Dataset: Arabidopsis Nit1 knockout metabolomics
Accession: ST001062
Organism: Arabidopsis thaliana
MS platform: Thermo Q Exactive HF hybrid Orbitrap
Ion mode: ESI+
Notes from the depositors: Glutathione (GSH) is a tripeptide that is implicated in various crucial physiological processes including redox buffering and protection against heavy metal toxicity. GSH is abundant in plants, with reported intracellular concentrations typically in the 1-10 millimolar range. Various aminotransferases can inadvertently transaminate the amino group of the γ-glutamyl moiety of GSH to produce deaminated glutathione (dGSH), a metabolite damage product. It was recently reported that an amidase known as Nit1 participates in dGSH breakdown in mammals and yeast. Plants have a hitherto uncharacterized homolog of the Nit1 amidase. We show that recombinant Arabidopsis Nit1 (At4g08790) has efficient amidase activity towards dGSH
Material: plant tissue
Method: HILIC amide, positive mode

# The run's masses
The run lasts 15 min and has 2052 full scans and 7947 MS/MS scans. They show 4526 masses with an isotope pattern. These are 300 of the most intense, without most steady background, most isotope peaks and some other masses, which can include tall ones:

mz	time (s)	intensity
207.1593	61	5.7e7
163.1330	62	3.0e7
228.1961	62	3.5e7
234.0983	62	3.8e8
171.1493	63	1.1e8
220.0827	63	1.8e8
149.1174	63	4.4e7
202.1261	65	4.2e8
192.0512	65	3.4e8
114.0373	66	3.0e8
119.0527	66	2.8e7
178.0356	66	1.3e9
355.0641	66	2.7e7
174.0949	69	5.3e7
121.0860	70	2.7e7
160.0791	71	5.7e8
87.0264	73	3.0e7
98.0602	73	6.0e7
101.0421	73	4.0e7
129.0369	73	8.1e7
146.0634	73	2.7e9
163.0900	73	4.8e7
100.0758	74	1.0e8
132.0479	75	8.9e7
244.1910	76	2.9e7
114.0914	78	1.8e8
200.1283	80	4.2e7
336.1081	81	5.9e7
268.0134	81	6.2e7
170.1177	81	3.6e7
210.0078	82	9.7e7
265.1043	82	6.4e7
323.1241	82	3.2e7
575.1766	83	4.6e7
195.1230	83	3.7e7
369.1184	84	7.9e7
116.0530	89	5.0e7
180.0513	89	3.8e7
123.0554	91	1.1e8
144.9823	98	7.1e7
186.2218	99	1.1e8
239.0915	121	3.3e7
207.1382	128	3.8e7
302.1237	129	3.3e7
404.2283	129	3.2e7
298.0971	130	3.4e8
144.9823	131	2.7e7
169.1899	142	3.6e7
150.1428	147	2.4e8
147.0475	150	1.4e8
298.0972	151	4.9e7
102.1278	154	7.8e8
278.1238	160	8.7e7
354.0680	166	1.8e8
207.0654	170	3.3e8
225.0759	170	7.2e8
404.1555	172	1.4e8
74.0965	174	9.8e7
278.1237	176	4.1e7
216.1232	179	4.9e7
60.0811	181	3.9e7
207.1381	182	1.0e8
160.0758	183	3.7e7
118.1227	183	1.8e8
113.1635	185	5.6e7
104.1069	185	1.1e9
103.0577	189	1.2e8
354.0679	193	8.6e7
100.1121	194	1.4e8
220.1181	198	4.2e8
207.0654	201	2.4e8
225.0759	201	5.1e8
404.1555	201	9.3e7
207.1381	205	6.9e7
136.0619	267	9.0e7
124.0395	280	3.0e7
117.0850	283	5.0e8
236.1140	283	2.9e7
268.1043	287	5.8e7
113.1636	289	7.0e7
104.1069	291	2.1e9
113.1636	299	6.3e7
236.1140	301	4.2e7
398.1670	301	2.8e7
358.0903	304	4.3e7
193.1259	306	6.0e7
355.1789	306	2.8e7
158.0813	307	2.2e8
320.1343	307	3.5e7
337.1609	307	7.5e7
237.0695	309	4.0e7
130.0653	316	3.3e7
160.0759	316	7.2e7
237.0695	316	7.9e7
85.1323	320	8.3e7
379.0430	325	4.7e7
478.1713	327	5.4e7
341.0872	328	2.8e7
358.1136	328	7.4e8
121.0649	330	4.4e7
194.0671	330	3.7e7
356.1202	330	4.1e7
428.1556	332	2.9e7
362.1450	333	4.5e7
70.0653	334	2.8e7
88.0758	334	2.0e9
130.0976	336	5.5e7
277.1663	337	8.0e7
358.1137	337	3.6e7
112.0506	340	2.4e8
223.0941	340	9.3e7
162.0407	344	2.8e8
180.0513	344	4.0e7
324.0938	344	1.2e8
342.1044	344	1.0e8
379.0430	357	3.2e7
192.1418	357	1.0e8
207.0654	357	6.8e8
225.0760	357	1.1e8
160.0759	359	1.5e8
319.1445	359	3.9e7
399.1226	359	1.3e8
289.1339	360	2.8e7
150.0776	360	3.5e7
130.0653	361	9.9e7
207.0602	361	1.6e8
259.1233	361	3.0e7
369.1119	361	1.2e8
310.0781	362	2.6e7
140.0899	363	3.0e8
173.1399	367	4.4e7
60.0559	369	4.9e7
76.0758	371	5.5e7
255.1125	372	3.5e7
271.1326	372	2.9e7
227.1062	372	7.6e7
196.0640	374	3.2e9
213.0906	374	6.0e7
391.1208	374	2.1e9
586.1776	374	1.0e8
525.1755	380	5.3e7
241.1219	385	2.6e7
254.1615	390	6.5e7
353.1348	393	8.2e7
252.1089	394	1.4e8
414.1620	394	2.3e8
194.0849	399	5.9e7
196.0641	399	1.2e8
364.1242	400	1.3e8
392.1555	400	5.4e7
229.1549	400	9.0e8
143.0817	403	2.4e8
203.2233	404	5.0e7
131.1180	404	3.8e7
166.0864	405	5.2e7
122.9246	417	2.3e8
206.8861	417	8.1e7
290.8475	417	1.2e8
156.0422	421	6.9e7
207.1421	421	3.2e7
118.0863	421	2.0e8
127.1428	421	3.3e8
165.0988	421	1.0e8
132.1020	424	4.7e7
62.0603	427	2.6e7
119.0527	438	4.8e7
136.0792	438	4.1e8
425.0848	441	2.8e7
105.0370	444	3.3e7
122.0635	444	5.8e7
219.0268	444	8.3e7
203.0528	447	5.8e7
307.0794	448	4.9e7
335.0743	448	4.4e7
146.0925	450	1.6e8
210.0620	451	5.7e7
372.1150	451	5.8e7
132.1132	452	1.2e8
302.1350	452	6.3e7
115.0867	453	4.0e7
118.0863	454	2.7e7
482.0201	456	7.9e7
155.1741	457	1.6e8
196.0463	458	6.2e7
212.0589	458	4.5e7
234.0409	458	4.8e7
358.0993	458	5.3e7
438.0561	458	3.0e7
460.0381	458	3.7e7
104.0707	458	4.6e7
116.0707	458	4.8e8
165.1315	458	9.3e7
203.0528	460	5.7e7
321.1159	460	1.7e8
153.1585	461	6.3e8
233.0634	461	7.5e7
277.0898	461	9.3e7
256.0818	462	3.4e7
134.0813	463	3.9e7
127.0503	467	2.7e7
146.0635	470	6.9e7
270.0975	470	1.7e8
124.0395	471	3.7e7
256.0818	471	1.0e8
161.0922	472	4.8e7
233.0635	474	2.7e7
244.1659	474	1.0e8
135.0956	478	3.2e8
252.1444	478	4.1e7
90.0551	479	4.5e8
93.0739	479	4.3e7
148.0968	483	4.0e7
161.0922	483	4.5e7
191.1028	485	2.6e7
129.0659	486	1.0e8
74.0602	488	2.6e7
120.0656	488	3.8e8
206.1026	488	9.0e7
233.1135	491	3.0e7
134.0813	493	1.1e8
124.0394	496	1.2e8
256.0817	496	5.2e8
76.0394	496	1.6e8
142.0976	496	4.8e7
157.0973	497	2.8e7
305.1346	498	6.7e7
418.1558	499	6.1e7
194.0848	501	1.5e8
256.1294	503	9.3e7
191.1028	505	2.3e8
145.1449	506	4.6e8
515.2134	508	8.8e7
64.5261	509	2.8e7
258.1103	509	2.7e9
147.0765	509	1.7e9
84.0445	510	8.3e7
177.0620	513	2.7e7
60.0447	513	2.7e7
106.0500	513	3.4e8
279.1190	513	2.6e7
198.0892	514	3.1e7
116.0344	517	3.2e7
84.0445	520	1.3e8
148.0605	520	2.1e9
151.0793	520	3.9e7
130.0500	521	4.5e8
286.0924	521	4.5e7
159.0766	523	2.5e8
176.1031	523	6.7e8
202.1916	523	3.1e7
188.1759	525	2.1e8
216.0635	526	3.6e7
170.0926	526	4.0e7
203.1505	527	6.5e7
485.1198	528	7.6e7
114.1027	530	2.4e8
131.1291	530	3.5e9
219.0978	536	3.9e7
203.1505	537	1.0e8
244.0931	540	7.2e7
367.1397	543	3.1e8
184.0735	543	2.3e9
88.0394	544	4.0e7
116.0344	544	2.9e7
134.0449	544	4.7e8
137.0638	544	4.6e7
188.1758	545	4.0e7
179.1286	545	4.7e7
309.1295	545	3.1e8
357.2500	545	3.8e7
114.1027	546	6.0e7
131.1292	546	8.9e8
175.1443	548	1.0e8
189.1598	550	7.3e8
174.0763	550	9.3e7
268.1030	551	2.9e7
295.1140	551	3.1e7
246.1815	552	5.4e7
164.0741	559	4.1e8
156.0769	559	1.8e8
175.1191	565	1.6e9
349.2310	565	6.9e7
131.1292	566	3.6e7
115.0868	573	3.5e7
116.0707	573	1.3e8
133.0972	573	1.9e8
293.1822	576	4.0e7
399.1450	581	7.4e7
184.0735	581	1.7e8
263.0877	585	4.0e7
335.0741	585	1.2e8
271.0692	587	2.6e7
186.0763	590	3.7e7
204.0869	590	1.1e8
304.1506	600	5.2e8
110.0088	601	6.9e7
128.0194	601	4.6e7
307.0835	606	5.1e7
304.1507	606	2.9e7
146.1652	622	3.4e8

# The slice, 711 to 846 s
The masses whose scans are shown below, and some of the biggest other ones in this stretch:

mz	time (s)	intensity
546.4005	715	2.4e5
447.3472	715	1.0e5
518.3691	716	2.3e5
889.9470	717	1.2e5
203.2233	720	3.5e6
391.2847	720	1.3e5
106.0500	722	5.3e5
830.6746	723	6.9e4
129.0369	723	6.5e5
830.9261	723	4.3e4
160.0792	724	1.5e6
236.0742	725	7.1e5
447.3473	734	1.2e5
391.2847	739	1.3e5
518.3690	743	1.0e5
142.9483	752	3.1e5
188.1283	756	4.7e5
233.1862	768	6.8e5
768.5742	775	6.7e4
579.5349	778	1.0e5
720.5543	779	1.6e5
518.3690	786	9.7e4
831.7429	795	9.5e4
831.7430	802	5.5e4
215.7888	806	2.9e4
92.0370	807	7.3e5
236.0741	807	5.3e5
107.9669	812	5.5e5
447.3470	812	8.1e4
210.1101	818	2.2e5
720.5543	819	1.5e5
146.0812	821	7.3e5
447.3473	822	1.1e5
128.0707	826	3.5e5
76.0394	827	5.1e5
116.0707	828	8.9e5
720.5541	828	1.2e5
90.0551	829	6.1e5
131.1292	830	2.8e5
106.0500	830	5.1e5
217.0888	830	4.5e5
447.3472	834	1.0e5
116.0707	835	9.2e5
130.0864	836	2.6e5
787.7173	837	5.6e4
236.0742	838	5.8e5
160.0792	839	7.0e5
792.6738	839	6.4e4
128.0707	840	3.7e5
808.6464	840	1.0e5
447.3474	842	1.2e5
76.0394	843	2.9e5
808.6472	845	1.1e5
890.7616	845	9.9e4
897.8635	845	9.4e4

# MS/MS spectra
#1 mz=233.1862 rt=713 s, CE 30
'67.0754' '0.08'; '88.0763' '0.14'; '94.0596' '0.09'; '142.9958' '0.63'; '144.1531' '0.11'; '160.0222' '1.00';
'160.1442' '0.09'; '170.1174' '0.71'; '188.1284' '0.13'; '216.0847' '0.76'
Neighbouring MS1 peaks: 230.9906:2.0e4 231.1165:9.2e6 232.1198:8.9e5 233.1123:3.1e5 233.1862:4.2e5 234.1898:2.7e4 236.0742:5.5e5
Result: Ion formula probably C11H25N2O3+. Much of the strong signal is not assigned to this ion.

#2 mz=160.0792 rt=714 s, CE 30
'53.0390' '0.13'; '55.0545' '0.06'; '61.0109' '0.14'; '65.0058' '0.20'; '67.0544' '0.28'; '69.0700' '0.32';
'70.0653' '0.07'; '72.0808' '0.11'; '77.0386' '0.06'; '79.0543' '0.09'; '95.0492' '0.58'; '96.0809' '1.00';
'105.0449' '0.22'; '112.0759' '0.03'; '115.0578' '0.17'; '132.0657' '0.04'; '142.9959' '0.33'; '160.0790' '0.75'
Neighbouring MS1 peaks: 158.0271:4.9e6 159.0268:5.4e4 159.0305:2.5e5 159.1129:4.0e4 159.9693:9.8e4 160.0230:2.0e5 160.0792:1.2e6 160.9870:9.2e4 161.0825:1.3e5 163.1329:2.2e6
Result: Tentatively 6-methylsulfinylhexanenitrile, C[S+]([O-])CCCCCC#N (C7H13NOS, [M+H]+).
Peaks:
m/z 53.0390 C4H5+ (loss of C3H9NOS)
m/z 55.0545 C4H7+ (loss of C3H7NOS)
m/z 61.0109 C2H5S+ (loss of C5H9NO)
m/z 65.0058 CH5OS+ (loss of C6H9N)
m/z 67.0544 C5H7+ (loss of C2H7NOS)
m/z 69.0700 C5H9+ (loss of C2H5NOS)
m/z 70.0653 C4H8N+ (loss of C3H6OS)
m/z 72.0808 C4H10N+ (loss of C3H4OS)
m/z 77.0386 C6H5+
m/z 79.0543 C6H7+
m/z 95.0492 C6H7O+
m/z 96.0809 C6H10N+ (loss of CH4OS)
m/z 115.0578 C6H11S+ (loss of CH3NO)
m/z 160.0790 precursor
Ranked candidates for C7H13NOS [M+H]+:
6-methylsulfinylhexanenitrile, C[S+]([O-])CCCCCC#N: 51%
6-(methylthio)hexanenitrile oxide, CSCCCCCC#[N+][O-]: 7%
not listed: 42%

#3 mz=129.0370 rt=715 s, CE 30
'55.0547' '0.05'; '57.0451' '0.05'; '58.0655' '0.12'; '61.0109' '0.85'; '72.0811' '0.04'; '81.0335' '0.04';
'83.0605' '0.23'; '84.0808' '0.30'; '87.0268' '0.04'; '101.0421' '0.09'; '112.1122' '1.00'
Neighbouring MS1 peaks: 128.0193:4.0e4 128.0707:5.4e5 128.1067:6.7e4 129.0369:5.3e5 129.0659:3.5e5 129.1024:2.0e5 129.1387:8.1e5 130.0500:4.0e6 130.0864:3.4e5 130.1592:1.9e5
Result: Low-mass fragments fit 83.0605 C4H7N2+, 55.0547 C4H7+. The spectrum may be mixed.

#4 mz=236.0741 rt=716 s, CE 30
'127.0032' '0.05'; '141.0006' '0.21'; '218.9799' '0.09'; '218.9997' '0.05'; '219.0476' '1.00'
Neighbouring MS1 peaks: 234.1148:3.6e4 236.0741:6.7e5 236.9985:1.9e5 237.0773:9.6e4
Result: Ion formula probably C12H14NO2S+.
Peaks:
m/z 141.0006 C6H5O2S+ (loss of C6H9N)
m/z 219.0476 C12H11O2S+ (loss of NH3)

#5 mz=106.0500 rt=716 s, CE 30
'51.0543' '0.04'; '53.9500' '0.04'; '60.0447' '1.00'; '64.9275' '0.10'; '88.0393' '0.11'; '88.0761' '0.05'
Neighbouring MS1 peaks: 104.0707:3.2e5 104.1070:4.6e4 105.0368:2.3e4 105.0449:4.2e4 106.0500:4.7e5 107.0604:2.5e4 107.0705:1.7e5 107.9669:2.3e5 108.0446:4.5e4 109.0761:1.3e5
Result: Tentatively SERINE, NC(CO)C(=O)O (C3H7NO3, [M+H]+). Class: Carboxylic acids and derivatives.
Peaks:
m/z 60.0447 C2H6NO+ (loss of CH2O2)
m/z 88.0393 C3H6NO2+ (loss of H2O)
Ranked candidates for C3H7NO3 [M+H]+:
SERINE, NC(CO)C(=O)O: 61%
not listed: 39%

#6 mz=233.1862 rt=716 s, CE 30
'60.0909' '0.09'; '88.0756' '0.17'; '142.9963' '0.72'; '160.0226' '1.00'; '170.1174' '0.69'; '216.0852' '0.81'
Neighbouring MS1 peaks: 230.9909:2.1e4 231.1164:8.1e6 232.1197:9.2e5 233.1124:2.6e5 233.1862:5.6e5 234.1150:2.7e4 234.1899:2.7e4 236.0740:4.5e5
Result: Ion formula probably C11H25N2O3+. Much of the strong signal is not assigned to this ion.

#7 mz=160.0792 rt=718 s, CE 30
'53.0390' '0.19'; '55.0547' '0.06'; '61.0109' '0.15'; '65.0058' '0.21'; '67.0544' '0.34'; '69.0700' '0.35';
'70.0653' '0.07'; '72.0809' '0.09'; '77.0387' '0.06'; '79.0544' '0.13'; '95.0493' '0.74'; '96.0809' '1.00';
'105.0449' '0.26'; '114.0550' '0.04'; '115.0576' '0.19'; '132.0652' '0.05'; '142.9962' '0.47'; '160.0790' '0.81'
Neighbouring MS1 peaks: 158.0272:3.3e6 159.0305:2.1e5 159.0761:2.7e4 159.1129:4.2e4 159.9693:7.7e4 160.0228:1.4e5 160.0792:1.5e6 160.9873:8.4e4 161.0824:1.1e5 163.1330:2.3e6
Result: Tentatively 6-methylsulfinylhexanenitrile, C[S+]([O-])CCCCCC#N (C7H13NOS, [M+H]+).
Peaks:
m/z 53.0390 C4H5+ (loss of C3H9NOS)
m/z 55.0547 C4H7+ (loss of C3H7NOS)
m/z 61.0109 C2H5S+ (loss of C5H9NO)
m/z 65.0058 CH5OS+ (loss of C6H9N)
m/z 67.0544 C5H7+ (loss of C2H7NOS)
m/z 69.0700 C5H9+ (loss of C2H5NOS)
m/z 70.0653 C4H8N+ (loss of C3H6OS)
m/z 72.0809 C4H10N+ (loss of C3H4OS)
m/z 77.0387 C6H5+
m/z 79.0544 C6H7+
m/z 95.0493 C6H7O+
m/z 96.0809 C6H10N+ (loss of CH4OS)
m/z 115.0576 C6H11S+ (loss of CH3NO)
m/z 160.0790 precursor
Ranked candidates for C7H13NOS [M+H]+:
6-methylsulfinylhexanenitrile, C[S+]([O-])CCCCCC#N: 52%
6-(methylthio)hexanenitrile oxide, CSCCCCCC#[N+][O-]: 7%
not listed: 41%

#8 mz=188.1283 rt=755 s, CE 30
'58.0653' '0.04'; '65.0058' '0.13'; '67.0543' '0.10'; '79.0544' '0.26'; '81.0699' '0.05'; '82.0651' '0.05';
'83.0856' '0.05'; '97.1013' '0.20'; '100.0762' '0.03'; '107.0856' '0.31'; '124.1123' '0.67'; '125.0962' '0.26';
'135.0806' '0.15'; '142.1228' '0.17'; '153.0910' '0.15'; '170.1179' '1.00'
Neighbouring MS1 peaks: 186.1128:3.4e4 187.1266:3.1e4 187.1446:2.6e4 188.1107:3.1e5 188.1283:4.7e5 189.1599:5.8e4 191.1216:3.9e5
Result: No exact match. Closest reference: Azelaic acid, O=C(O)CCCCCCCC(=O)O ([M+H]+ 189.1121), shifted by -0.9840 (+HN -O). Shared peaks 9, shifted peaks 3. Formula C9H17NO3, [M+H]+. The formula is firmer than the structure.
Peaks:
m/z 67.0543 C5H7+ (loss of C4H11NO3)
m/z 79.0544 C6H7+
m/z 81.0699 C6H9+ (loss of C3H9NO3)
m/z 82.0651 C5H8N+ (loss of C4H10O3)
m/z 83.0856 C6H11+ (loss of C3H7NO3)
m/z 97.1013 C7H13+ (loss of C2H5NO3)
m/z 107.0856 C8H11+
m/z 124.1123 C8H14N+ (loss of CH2O2 + H2O)
m/z 125.0962 C8H13O+ (loss of CH5NO2)
m/z 135.0806 C9H11O+ (loss of 2 H2O + NH3)
m/z 142.1228 C8H16NO+ (loss of CH2O2)
m/z 153.0910 C9H13O2+ (loss of H2O + NH3)
m/z 170.1179 C9H16NO2+ (loss of H2O)

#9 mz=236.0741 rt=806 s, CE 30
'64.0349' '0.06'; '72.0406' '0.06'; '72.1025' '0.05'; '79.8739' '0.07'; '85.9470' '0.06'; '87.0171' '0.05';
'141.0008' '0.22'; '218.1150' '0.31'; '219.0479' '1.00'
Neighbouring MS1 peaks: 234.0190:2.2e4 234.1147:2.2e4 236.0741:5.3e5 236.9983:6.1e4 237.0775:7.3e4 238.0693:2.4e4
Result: The ion is C12H14NO2S+.
Peaks:
m/z 141.0008 C6H5O2S+ (loss of C6H9N)
m/z 219.0479 C12H11O2S+ (loss of NH3)

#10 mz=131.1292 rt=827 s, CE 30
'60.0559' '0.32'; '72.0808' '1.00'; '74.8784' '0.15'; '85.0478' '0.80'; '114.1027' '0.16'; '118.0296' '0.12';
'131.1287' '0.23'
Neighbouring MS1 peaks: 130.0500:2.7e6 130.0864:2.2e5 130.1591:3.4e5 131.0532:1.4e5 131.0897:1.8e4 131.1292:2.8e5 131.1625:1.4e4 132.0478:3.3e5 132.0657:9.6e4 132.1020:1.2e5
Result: Tentatively Agmatine, N=C(N)NCCCCN (C5H14N4, [M+H]+). Class: Organonitrogen compounds.
Peaks:
m/z 72.0808 C4H10N+ (loss of CH5N3)
m/z 114.1027 C5H12N3+ (loss of NH3)
m/z 131.1287 precursor
Ranked candidates for C5H14N4 [M+H]+:
Agmatine, N=C(N)NCCCCN: 68%
not listed: 32%

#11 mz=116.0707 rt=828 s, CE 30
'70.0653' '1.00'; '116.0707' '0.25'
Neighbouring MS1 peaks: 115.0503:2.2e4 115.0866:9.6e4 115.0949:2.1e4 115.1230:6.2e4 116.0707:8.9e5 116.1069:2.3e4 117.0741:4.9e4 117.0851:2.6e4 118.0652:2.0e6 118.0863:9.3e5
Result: Likely formula C5H9NO2 ([M+H]+, ion C5H10NO2+). Class: Carboxylic acids and derivatives. A better scan would help confirm this.
Peaks:
m/z 70.0653 C4H8N+ (loss of CH2O2)
m/z 116.0707 precursor
Ranked candidates for C5H9NO2 [M+H]+:
Proline, O=C(O)C1CCCN1: 32%
not listed: 68%

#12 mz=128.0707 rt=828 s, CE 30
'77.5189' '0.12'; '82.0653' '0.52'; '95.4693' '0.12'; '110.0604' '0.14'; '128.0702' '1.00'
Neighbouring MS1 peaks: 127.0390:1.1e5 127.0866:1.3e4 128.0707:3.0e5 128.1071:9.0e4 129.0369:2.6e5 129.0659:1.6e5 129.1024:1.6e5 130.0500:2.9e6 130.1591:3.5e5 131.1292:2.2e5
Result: The ion is C6H10NO2+. A better scan would help confirm this.
Peaks:
m/z 82.0653 C5H8N+ (loss of CH2O2)
m/z 110.0604 C6H8NO+ (loss of H2O)
m/z 128.0702 precursor

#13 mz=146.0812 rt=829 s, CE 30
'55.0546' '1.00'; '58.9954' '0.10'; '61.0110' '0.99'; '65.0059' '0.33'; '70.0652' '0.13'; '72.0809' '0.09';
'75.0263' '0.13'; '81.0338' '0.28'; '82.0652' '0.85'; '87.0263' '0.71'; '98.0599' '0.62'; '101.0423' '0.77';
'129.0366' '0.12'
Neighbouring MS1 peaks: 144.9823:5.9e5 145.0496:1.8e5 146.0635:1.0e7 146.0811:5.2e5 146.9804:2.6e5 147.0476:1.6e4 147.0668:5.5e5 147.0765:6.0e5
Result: Tentatively N-Isobutyrylglycine, CC(C)C(=O)NCC(=O)O or a related isomer (C6H11NO3, [M+H]+). The spectrum may be mixed.

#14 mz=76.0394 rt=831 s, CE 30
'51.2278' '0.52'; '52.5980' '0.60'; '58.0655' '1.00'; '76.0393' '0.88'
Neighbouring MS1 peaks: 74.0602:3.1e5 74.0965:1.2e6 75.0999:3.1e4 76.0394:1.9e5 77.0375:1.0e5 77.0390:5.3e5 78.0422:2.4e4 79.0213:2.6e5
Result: The ion is C2H6NO2+. A better scan would help confirm this. Much of the strong signal is not assigned to this ion.

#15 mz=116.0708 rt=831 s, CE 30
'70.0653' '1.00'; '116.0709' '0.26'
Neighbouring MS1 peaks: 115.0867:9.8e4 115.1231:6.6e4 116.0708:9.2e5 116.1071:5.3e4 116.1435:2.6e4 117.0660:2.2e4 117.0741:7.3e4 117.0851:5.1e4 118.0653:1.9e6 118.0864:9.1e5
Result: Likely formula C5H9NO2 ([M+H]+, ion C5H10NO2+). Class: Carboxylic acids and derivatives. A better scan would help confirm this.
Peaks:
m/z 70.0653 C4H8N+ (loss of CH2O2)
m/z 116.0709 precursor
Ranked candidates for C5H9NO2 [M+H]+:
Proline, O=C(O)C1CCCN1: 35%
not listed: 65%

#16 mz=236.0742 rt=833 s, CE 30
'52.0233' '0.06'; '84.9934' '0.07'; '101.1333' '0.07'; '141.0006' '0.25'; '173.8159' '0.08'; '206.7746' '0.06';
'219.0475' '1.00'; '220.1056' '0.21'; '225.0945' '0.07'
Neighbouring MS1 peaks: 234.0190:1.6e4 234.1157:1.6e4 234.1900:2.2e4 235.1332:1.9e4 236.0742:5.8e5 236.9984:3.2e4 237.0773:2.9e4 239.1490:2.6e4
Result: Tentatively Diphenylsulfone, O=S(=O)(c1ccccc1)c1ccccc1 (C12H10O2S, [M+NH4]+). A better scan would help confirm this.
Peaks:
m/z 141.0006 C6H5O2S+ (loss of C6H9N)
m/z 219.0475 C12H11O2S+ (loss of NH3)
Ranked candidates for C12H10O2S [M+NH4]+:
Diphenylsulfone, O=S(=O)(c1ccccc1)c1ccccc1: 69%
not listed: 31%

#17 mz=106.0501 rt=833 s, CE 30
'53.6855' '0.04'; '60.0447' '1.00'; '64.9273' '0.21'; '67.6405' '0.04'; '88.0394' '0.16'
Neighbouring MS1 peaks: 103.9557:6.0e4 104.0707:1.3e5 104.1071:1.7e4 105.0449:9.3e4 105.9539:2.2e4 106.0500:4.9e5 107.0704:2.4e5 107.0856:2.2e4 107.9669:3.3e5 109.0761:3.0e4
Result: Tentatively SERINE, NC(CO)C(=O)O (C3H7NO3, [M+H]+). Class: Carboxylic acids and derivatives.
Peaks:
m/z 60.0447 C2H6NO+ (loss of CH2O2)
m/z 88.0394 C3H6NO2+ (loss of H2O)
Ranked candidates for C3H7NO3 [M+H]+:
SERINE, NC(CO)C(=O)O: 62%
not listed: 38%

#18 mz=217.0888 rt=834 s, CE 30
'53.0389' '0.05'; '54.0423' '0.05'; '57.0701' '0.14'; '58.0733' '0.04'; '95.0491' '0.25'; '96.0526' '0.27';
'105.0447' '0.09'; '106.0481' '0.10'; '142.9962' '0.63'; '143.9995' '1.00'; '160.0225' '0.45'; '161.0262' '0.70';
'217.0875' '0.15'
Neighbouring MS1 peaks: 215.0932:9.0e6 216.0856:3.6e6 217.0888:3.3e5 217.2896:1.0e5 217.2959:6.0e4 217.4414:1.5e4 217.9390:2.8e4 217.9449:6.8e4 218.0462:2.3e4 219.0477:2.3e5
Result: Reads as magnesium adduct ion (MgC4H16N3O4Na+).

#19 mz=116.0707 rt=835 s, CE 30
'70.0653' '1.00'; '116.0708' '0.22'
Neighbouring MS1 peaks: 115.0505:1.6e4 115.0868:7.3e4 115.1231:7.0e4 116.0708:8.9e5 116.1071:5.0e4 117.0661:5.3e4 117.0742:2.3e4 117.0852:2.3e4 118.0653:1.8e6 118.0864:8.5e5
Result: Likely formula C5H9NO2 ([M+H]+, ion C5H10NO2+). Class: Carboxylic acids and derivatives. A better scan would help confirm this.
Peaks:
m/z 70.0653 C4H8N+ (loss of CH2O2)
m/z 116.0708 precursor
Ranked candidates for C5H9NO2 [M+H]+:
Proline, O=C(O)C1CCCN1: 32%
not listed: 68%

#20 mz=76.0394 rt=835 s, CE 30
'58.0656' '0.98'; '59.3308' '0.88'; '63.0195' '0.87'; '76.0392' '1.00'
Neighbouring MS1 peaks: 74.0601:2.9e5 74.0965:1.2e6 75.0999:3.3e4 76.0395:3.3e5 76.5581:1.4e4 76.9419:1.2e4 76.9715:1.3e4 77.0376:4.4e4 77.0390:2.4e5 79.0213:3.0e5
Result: The ion is C2H6NO2+. A better scan would help confirm this. Much of the strong signal is not assigned to this ion.

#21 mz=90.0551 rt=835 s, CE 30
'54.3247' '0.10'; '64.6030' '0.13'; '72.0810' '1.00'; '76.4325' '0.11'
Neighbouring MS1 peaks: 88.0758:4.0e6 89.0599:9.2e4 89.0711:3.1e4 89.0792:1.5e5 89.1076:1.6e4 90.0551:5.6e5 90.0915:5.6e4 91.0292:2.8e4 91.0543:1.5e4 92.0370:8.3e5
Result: The ion is C3H8NO2+. A better scan would help confirm this. Much of the strong signal is not assigned to this ion.

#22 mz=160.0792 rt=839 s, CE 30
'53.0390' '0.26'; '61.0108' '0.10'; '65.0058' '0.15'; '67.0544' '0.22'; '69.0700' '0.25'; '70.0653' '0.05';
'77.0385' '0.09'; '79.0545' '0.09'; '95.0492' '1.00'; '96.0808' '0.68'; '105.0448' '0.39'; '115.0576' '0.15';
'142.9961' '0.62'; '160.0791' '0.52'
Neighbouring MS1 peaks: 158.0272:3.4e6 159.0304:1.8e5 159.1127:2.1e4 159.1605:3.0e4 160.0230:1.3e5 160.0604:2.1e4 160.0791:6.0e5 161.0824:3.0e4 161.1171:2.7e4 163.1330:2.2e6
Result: Tentatively 6-methylsulfinylhexanenitrile, C[S+]([O-])CCCCCC#N (C7H13NOS, [M+H]+).
Peaks:
m/z 53.0390 C4H5+ (loss of C3H9NOS)
m/z 61.0108 C2H5S+ (loss of C5H9NO)
m/z 65.0058 CH5OS+ (loss of C6H9N)
m/z 67.0544 C5H7+ (loss of C2H7NOS)
m/z 69.0700 C5H9+ (loss of C2H5NOS)
m/z 70.0653 C4H8N+ (loss of C3H6OS)
m/z 77.0385 C6H5+
m/z 79.0545 C6H7+
m/z 95.0492 C6H7O+
m/z 96.0808 C6H10N+ (loss of CH4OS)
m/z 115.0576 C6H11S+ (loss of CH3NO)
m/z 160.0791 precursor
Ranked candidates for C7H13NOS [M+H]+:
6-methylsulfinylhexanenitrile, C[S+]([O-])CCCCCC#N: 52%
6-(methylthio)hexanenitrile oxide, CSCCCCCC#[N+][O-]: 7%
not listed: 41%

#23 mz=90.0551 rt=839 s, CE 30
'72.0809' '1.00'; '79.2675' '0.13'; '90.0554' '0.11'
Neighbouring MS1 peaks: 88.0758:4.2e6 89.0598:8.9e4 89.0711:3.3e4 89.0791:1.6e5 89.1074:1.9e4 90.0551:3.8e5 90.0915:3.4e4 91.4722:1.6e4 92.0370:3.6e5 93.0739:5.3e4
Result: The ion is C3H8NO2+. A better scan would help confirm this. Much of the strong signal is not assigned to this ion.

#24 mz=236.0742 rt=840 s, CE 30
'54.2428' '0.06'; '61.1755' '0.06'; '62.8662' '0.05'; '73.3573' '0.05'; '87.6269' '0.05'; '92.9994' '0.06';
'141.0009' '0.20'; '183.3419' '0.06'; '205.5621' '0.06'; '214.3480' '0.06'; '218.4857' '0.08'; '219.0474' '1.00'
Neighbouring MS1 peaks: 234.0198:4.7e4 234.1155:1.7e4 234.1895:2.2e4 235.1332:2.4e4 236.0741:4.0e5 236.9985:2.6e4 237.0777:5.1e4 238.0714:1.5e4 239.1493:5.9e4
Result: The ion is C12H14NO2S+.
Peaks:
m/z 141.0009 C6H5O2S+ (loss of C6H9N)
m/z 219.0474 C12H11O2S+ (loss of NH3)

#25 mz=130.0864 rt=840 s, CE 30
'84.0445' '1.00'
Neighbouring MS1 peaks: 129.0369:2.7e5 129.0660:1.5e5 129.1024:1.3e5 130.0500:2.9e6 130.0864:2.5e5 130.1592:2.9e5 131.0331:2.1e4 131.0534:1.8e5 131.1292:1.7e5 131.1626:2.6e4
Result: Tentatively Pipecolic acid, O=C(O)C1CCCCN1 (C6H11NO2, [M+H]+). Class: Carboxylic acids and derivatives. The spectrum may be mixed.
Peaks:
m/z 84.0445 C4H6NO+ (loss of C2H6O)
Ranked candidates for C6H11NO2 [M+H]+:
Pipecolic acid, O=C(O)C1CCCCN1: 64%
not listed: 36%

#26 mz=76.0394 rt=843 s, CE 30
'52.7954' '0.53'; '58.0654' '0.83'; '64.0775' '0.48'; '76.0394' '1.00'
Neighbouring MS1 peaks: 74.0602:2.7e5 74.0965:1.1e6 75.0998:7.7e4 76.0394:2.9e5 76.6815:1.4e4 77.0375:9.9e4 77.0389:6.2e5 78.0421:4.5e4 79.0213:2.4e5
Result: The ion is C2H6NO2+. A better scan would help confirm this. Much of the strong signal is not assigned to this ion.

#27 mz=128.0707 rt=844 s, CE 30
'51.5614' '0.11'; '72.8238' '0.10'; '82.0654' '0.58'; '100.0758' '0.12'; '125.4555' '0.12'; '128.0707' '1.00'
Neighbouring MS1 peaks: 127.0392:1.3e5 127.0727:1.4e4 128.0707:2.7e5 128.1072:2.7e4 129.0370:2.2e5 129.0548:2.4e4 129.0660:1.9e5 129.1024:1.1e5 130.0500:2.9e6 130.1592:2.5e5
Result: The ion is C6H10NO2+. Class: Carboxylic acids and derivatives. A better scan would help confirm this.
Peaks:
m/z 82.0654 C5H8N+ (loss of CH2O2)
m/z 100.0758 C5H10NO+ (loss of CO)
m/z 128.0707 precursor

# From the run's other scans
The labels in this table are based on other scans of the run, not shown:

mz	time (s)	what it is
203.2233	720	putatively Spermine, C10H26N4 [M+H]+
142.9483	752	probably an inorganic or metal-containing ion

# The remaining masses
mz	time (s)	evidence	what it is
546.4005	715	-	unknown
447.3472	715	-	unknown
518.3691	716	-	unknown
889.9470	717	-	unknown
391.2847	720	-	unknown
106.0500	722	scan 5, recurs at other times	tentatively SERINE, C3H7NO3 [M+H]+ (perhaps background, or a peak's tail)
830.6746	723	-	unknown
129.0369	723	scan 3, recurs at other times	unknown (perhaps background, or a peak's tail)
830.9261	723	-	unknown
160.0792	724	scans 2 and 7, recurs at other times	tentatively 6-methylsulfinylhexanenitrile, C7H13NOS [M+H]+ (perhaps background, or a peak's tail)
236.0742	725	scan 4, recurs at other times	tentatively C12H14NO2S+ (perhaps background, or a peak's tail)
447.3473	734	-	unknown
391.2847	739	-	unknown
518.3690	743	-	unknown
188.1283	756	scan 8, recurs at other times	probably C9H17NO3 [M+H]+ (perhaps background, or a peak's tail)
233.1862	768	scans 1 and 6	tentatively C11H25N2O3+ (the spectrum may be mixed)
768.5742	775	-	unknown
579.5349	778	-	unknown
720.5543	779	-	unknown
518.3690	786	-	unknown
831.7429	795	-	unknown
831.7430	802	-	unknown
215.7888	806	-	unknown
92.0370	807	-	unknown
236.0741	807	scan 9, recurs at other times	C12H14NO2S+ (perhaps background, or a peak's tail)
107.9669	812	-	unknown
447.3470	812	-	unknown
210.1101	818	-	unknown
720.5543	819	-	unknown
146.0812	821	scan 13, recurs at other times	tentatively N-Isobutyrylglycine or an isomer, C6H11NO3 [M+H]+ (the spectrum may be mixed) (perhaps background, or a peak's tail)
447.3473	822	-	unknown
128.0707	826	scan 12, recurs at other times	probably C6H10NO2+ (perhaps background, or a peak's tail)
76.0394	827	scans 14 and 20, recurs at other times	probably C2H6NO2+ (the spectrum may be mixed) (perhaps background, or a peak's tail)
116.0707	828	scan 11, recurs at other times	probably C5H9NO2 [M+H]+ (perhaps background, or a peak's tail)
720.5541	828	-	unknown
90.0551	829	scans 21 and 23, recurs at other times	probably C3H8NO2+ (the spectrum may be mixed) (perhaps background, or a peak's tail)
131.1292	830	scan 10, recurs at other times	tentatively Agmatine, C5H14N4 [M+H]+ (perhaps background, or a peak's tail)
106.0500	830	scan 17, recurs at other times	tentatively SERINE, C3H7NO3 [M+H]+ (perhaps background, or a peak's tail)
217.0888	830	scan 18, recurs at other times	probably a magnesium adduct ion (perhaps background, or a peak's tail)
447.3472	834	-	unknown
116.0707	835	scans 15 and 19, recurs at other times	probably C5H9NO2 [M+H]+ (perhaps background, or a peak's tail)
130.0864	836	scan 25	tentatively Pipecolic acid, C6H11NO2 [M+H]+ (the spectrum may be mixed)
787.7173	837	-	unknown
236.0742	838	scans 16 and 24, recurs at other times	tentatively Diphenylsulfone, C12H10O2S [M+NH4]+, usually a lab contaminant (perhaps background, or a peak's tail)
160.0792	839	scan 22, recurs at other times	tentatively 6-methylsulfinylhexanenitrile, C7H13NOS [M+H]+ (perhaps background, or a peak's tail)
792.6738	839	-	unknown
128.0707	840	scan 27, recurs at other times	probably C6H10NO2+ (perhaps background, or a peak's tail)
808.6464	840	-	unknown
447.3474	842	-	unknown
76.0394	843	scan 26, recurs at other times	probably C2H6NO2+ (the spectrum may be mixed) (perhaps background, or a peak's tail)
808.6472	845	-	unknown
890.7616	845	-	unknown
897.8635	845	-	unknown